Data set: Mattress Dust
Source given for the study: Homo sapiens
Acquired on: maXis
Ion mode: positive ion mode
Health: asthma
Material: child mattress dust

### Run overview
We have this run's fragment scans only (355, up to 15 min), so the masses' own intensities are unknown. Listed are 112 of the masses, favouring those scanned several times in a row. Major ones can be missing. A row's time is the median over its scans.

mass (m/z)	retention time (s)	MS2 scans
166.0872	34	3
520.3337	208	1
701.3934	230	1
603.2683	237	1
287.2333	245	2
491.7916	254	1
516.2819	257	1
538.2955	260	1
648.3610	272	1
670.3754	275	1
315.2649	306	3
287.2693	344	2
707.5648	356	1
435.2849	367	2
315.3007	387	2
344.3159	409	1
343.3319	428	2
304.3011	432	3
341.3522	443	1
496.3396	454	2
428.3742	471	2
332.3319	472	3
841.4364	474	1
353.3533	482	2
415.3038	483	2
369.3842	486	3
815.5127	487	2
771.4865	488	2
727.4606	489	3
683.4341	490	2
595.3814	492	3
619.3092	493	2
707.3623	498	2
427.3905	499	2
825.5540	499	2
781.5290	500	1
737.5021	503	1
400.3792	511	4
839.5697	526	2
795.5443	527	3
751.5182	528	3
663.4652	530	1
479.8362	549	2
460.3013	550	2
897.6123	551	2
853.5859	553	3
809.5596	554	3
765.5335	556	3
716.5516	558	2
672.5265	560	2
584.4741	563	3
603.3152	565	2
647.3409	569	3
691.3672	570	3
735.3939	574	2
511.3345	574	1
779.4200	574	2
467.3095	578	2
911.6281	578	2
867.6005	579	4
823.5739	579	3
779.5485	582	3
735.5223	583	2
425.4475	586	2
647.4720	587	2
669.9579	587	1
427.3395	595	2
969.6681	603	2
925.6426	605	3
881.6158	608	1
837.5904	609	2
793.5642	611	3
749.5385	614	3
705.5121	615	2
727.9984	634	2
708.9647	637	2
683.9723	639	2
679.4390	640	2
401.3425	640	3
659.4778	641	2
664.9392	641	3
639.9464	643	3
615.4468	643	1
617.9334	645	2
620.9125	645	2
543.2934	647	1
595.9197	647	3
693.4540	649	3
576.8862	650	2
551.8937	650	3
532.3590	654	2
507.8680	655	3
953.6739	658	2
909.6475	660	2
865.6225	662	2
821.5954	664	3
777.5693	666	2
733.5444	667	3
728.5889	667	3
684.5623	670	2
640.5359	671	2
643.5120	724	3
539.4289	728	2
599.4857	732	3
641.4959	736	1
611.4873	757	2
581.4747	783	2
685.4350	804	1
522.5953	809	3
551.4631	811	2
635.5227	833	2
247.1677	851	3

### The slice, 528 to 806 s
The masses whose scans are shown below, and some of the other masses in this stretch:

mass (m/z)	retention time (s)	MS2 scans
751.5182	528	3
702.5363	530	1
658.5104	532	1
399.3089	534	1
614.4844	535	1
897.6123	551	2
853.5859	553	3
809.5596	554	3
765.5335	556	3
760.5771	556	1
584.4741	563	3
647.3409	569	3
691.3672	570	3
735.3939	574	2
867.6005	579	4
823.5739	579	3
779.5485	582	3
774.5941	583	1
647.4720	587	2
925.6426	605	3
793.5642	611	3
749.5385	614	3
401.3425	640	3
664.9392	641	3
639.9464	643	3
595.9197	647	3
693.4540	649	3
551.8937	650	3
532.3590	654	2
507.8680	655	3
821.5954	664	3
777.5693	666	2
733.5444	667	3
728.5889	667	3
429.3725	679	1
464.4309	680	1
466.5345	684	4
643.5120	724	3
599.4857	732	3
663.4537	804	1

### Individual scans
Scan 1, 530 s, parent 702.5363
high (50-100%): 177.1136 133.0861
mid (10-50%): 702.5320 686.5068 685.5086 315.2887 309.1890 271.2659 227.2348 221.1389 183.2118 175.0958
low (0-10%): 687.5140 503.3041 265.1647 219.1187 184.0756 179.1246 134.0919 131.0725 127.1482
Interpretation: Likely formula C35H72O12 ([M+NH4]+, ion C35H76NO12+). (p = 0.79). Likely class: Organooxygen compounds.
Assigned peaks: 127.1482 C9H19+; 175.0958 C8H15O4+; 183.2118 C13H27+; 184.0756 C12H10NO+; 219.1187 C17H15+; 221.1389 C10H21O5+; 227.2348 C15H31O+; 265.1647 C12H25O6+; 271.2659 C17H35O2+; 309.1890 C14H29O7+; 315.2887 C19H39O3+; 503.3041 C22H47O12+; 685.5086 C35H73O12+ (NH3 lost); 686.5068 C34H72NO12+ (CH4 lost); 702.5320 precursor
Possible structures for C35H72O12 [M+NH4]+ (probability): 0.32 CCCCCCCCCCCCCOCCOCCOCCOCCOCCOCCOCCOCCOCCOCCOCCO; 0.04 CC(C)CCCCCCCCCCOCCOCCOCCOCCOCCOCCOCCOCCOCCOCCOCCO; 0.64 other

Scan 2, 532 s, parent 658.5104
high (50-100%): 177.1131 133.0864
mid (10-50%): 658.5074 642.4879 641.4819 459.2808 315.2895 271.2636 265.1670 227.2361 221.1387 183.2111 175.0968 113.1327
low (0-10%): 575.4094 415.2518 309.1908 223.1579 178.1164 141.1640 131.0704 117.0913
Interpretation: [M+NH4]+ of C33H68O11; a weak lead is C13-Alcohol-10-ethoxylate, CCCCCCCCCCCCCOCCOCCOCCOCCOCCOCCOCCOCCOCCOCCO or something close to it. (p = 0.52). Likely class: Organooxygen compounds.
Assigned peaks: 113.1327 C8H17+; 117.0913 C6H13O2+; 131.0704 C6H11O3+; 141.1640 C10H21+; 175.0968 C8H15O4+; 183.2111 C13H27+; 221.1387 C10H21O5+; 227.2361 C15H31O+; 271.2636 C17H35O2+; 309.1908 C14H29O7+; 315.2895 C19H39O3+; 415.2518 C18H39O10+; 459.2808 C20H43O11+; 641.4819 C33H69O11+ (NH3 lost); 658.5074 precursor
Possible structures for C33H68O11 [M+NH4]+ (probability): 0.41 C13-Alcohol-10-ethoxylate, CCCCCCCCCCCCCOCCOCCOCCOCCOCCOCCOCCOCCOCCOCCO; 0.04 CC(C)CCCCCCCCCCOCCOCCOCCOCCOCCOCCOCCOCCOCCOCCO; 0.55 other

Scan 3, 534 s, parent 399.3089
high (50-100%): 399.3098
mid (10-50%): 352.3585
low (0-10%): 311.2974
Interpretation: Ion formula C21H44NaO5+; adduct and structure open. This ion alone may not settle the call.

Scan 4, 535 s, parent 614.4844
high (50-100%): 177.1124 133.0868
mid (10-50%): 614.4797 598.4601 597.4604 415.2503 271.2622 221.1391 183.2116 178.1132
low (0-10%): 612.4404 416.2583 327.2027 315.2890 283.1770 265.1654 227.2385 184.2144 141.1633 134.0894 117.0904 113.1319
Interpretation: [M+NH4]+ of C31H64O10; a weak lead is CCCCCCCCCCCCCOCCOCCOCCOCCOCCOCCOCCOCCOCCO or something close to it. (p = 0.51). Likely class: Organooxygen compounds.
Assigned peaks: 113.1319 C8H17+; 117.0904 C6H13O2+; 141.1633 C10H21+; 183.2116 C13H27+; 221.1391 C10H21O5+; 227.2385 C15H31O+; 265.1654 C12H25O6+; 271.2622 C17H35O2+; 283.1770 C12H27O7+; 315.2890 C19H39O3+; 327.2027 C14H31O8+; 415.2503 C18H39O10+; 597.4604 C31H65O10+ (NH3 lost); 614.4797 precursor
Possible structures for C31H64O10 [M+NH4]+ (probability): 0.37 CCCCCCCCCCCCCOCCOCCOCCOCCOCCOCCOCCOCCOCCO; 0.06 CC(C)CCCCCCCCCCOCCOCCOCCOCCOCCOCCOCCOCCOCCO; 0.04 CCCCCCCCCCC(C)COCCOCCOCCOCCOCCOCCOCCOCCOCCO; 0.53 other

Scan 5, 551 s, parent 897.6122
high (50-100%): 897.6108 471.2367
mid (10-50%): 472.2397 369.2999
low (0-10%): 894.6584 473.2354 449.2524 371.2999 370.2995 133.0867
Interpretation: Ion formula probably C44H90NaO16+. This ion alone may not settle the call.

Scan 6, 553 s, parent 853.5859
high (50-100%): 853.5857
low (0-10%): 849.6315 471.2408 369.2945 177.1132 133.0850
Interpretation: Likely formula C42H86O15 ([M+Na]+, ion C42H86NaO15+). This ion alone may not settle the call. (p = 0.73).
Assigned peaks: 369.2945 C20H42NaO4+; 471.2408 C20H39O12+; 853.5857 precursor

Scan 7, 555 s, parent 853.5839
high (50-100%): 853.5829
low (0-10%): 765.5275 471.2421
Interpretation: Likely formula C42H86O15 ([M+Na]+, ion C42H86NaO15+). This ion alone may not settle the call. (p = 0.86).
Assigned peaks: 471.2421 C20H39O12+; 853.5829 precursor

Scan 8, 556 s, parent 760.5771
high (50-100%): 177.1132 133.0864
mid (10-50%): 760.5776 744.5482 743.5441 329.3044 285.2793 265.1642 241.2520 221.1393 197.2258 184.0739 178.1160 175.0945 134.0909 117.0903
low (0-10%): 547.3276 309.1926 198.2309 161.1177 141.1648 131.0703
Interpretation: By mass alone: 141.1648 C10H21+.

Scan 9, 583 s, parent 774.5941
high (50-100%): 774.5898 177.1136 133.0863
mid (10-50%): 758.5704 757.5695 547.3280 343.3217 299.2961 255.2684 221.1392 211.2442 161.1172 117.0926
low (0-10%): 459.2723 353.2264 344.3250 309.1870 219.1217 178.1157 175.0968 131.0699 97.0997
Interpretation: Likely formula C39H80O13 ([M+NH4]+, ion C39H84NO13+). (p = 0.95). Likely class: Organooxygen compounds.
Assigned peaks: 97.0997 C7H13+; 117.0926 C6H13O2+; 131.0699 C6H11O3+; 161.1172 C8H17O3+; 175.0968 C8H15O4+; 211.2442 C15H31+; 219.1217 C10H19O5+; 221.1392 C10H21O5+; 255.2684 C17H35O+; 299.2961 C19H39O2+; 343.3217 C21H43O3+; 353.2264 C27H29+; 547.3280 C24H51O13+; 757.5695 C39H81O13+ (NH3 lost); 758.5704 C38H80NO13+ (CH4 lost); 774.5898 precursor
Possible structures for C39H80O13 [M+NH4]+ (probability): 0.43 CCCCCCCCCCCCCCCOCCOCCOCCOCCOCCOCCOCCOCCOCCOCCOCCOCCO; 0.57 other

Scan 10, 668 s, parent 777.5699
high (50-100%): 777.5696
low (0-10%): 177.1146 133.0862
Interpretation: Likely formula C40H82O12 ([M+Na]+, ion C40H82NaO12+). (p = 0.91) Likely class: Organooxygen compounds. This ion alone may not settle the call.

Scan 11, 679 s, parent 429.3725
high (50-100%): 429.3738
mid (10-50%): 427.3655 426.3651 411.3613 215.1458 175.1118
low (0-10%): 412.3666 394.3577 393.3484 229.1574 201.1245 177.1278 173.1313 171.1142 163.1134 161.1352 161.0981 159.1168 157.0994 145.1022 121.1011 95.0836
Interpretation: Ion formula C29H49O2+; adduct and structure open. (p = 0.98).
Assigned peaks: 95.0836 C7H11+; 121.1011 C9H13+; 145.1022 C11H13+; 157.0994 C12H13+; 159.1168 C12H15+; 163.1134 C11H15O+; 173.1313 C13H17+; 175.1118 C12H15O+; 177.1278 C12H17O+; 229.1574 C16H21O+; 393.3484 C29H45+ (2 H2O lost); 411.3613 C29H47O+ (H2O lost); 429.3738 precursor

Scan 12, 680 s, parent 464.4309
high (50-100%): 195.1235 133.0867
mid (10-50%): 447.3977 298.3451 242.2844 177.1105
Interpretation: Ion formula C26H58NO5+; adduct and structure open. (p = 1.00). Likely class: Organooxygen compounds.
Assigned peaks: 195.1235 C8H19O5+; 242.2844 C16H36N+; 298.3451 C20H44N+

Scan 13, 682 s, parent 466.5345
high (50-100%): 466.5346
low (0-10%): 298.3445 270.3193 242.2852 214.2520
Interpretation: Ion formula C32H68N+; adduct and structure open. (p = 0.98). Likely class: Organonitrogen compounds.
Assigned peaks: 214.2520 C14H32N+; 242.2852 C16H36N+; 298.3445 C20H44N+; 466.5346 precursor

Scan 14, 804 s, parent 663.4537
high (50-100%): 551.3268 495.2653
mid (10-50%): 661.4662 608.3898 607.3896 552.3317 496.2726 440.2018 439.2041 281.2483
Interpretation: Level 2: Tris(2,4-di-tert-butylphenyl)phosphate | C42H63O4P | [M+H]+ | CC(C)(C)c1ccc(OP(=O)(Oc2ccc(C(C)(C)C)cc2C(C)(C)C)Oc2ccc(C(C)(C)C)cc2C(C)(C)C)c(C(C)(C)C)c1. (Organic acids and derivatives / Organic phosphoric acids and derivatives).
Assigned peaks: 439.2041 C26H32O4P+; 495.2653 C30H40O4P+; 551.3268 C34H48O4P+; 607.3896 C38H56O4P+ (C4H8 lost)

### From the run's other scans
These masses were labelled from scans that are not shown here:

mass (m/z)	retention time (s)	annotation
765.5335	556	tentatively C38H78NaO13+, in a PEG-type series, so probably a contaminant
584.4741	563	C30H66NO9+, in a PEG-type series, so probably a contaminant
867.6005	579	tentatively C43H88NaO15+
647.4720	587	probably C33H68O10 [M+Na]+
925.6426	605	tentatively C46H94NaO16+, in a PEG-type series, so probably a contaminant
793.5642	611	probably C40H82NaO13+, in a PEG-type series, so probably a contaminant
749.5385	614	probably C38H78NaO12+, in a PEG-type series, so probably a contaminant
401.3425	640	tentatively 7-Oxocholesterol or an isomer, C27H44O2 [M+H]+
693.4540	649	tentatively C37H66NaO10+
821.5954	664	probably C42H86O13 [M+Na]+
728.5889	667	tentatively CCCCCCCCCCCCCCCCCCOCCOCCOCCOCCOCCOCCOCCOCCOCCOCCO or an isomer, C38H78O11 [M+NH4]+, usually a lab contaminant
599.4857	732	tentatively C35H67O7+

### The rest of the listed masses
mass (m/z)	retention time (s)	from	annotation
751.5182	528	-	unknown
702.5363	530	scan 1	probably C35H72O12 [M+NH4]+, in a PEG-type series, so probably a contaminant
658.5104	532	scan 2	tentatively C13-Alcohol-10-ethoxylate or an isomer, C33H68O11 [M+NH4]+, usually a lab contaminant
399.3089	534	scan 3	probably C21H44NaO5+
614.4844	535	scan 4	tentatively CCCCCCCCCCCCCOCCOCCOCCOCCOCCOCCOCCOCCOCCO or an isomer, C31H64O10 [M+NH4]+, usually a lab contaminant
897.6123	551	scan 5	tentatively C44H90NaO16+, in a PEG-type series, so probably a contaminant
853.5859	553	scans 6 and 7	probably C42H86O15 [M+Na]+, in a PEG-type series, so probably a contaminant
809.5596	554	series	probably an ethoxylated polymer, in a series with steps of C2H4O
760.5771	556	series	probably an ethoxylated polymer, in a series with steps of C2H4O
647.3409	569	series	probably an ethoxylated polymer, in a series with steps of C2H4O
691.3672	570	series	probably an ethoxylated polymer, in a series with steps of C2H4O
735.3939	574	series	probably an ethoxylated polymer, in a series with steps of C2H4O
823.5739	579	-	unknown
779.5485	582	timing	probably [M+Na]+ of the molecule that gives 774.5941 (C39H80O13)
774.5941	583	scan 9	probably C39H80O13 [M+NH4]+
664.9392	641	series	probably an ethoxylated polymer, in a series with steps of C2H4O
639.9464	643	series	probably an ethoxylated polymer, in a series with steps of C2H4O
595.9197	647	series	probably an ethoxylated polymer, in a series with steps of C2H4O
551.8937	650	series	probably an ethoxylated polymer, in a series with steps of C2H4O
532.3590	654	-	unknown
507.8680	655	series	probably an ethoxylated polymer, in a series with steps of C2H4O
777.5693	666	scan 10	probably C40H82O12 [M+Na]+
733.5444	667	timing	probably [M+Na]+ of the molecule that gives 728.5889 (C38H78O11), usually a lab contaminant
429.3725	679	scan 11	C29H49O2+
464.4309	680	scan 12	C26H58NO5+
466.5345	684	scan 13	C32H68N+
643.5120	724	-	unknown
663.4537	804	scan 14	putatively Tris(2,4-di-tert-butylphenyl)phosphate, C42H63O4P [M+H]+, usually a lab contaminant

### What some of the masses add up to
- At 583 s, 2 masses probably come from one molecule, C39H80O13: 774.5941 [M+NH4]+ and 779.5485 [M+Na]+.
- At 667 s, 2 masses probably come from one molecule, tentatively CCCCCCCCCCCCCCCCCCOCCOCCOCCOCCOCCOCCOCCOCCOCCOCCO or an isomer (C38H78O11), usually a lab contaminant: 728.5889 [M+NH4]+ and 733.5444 [M+Na]+.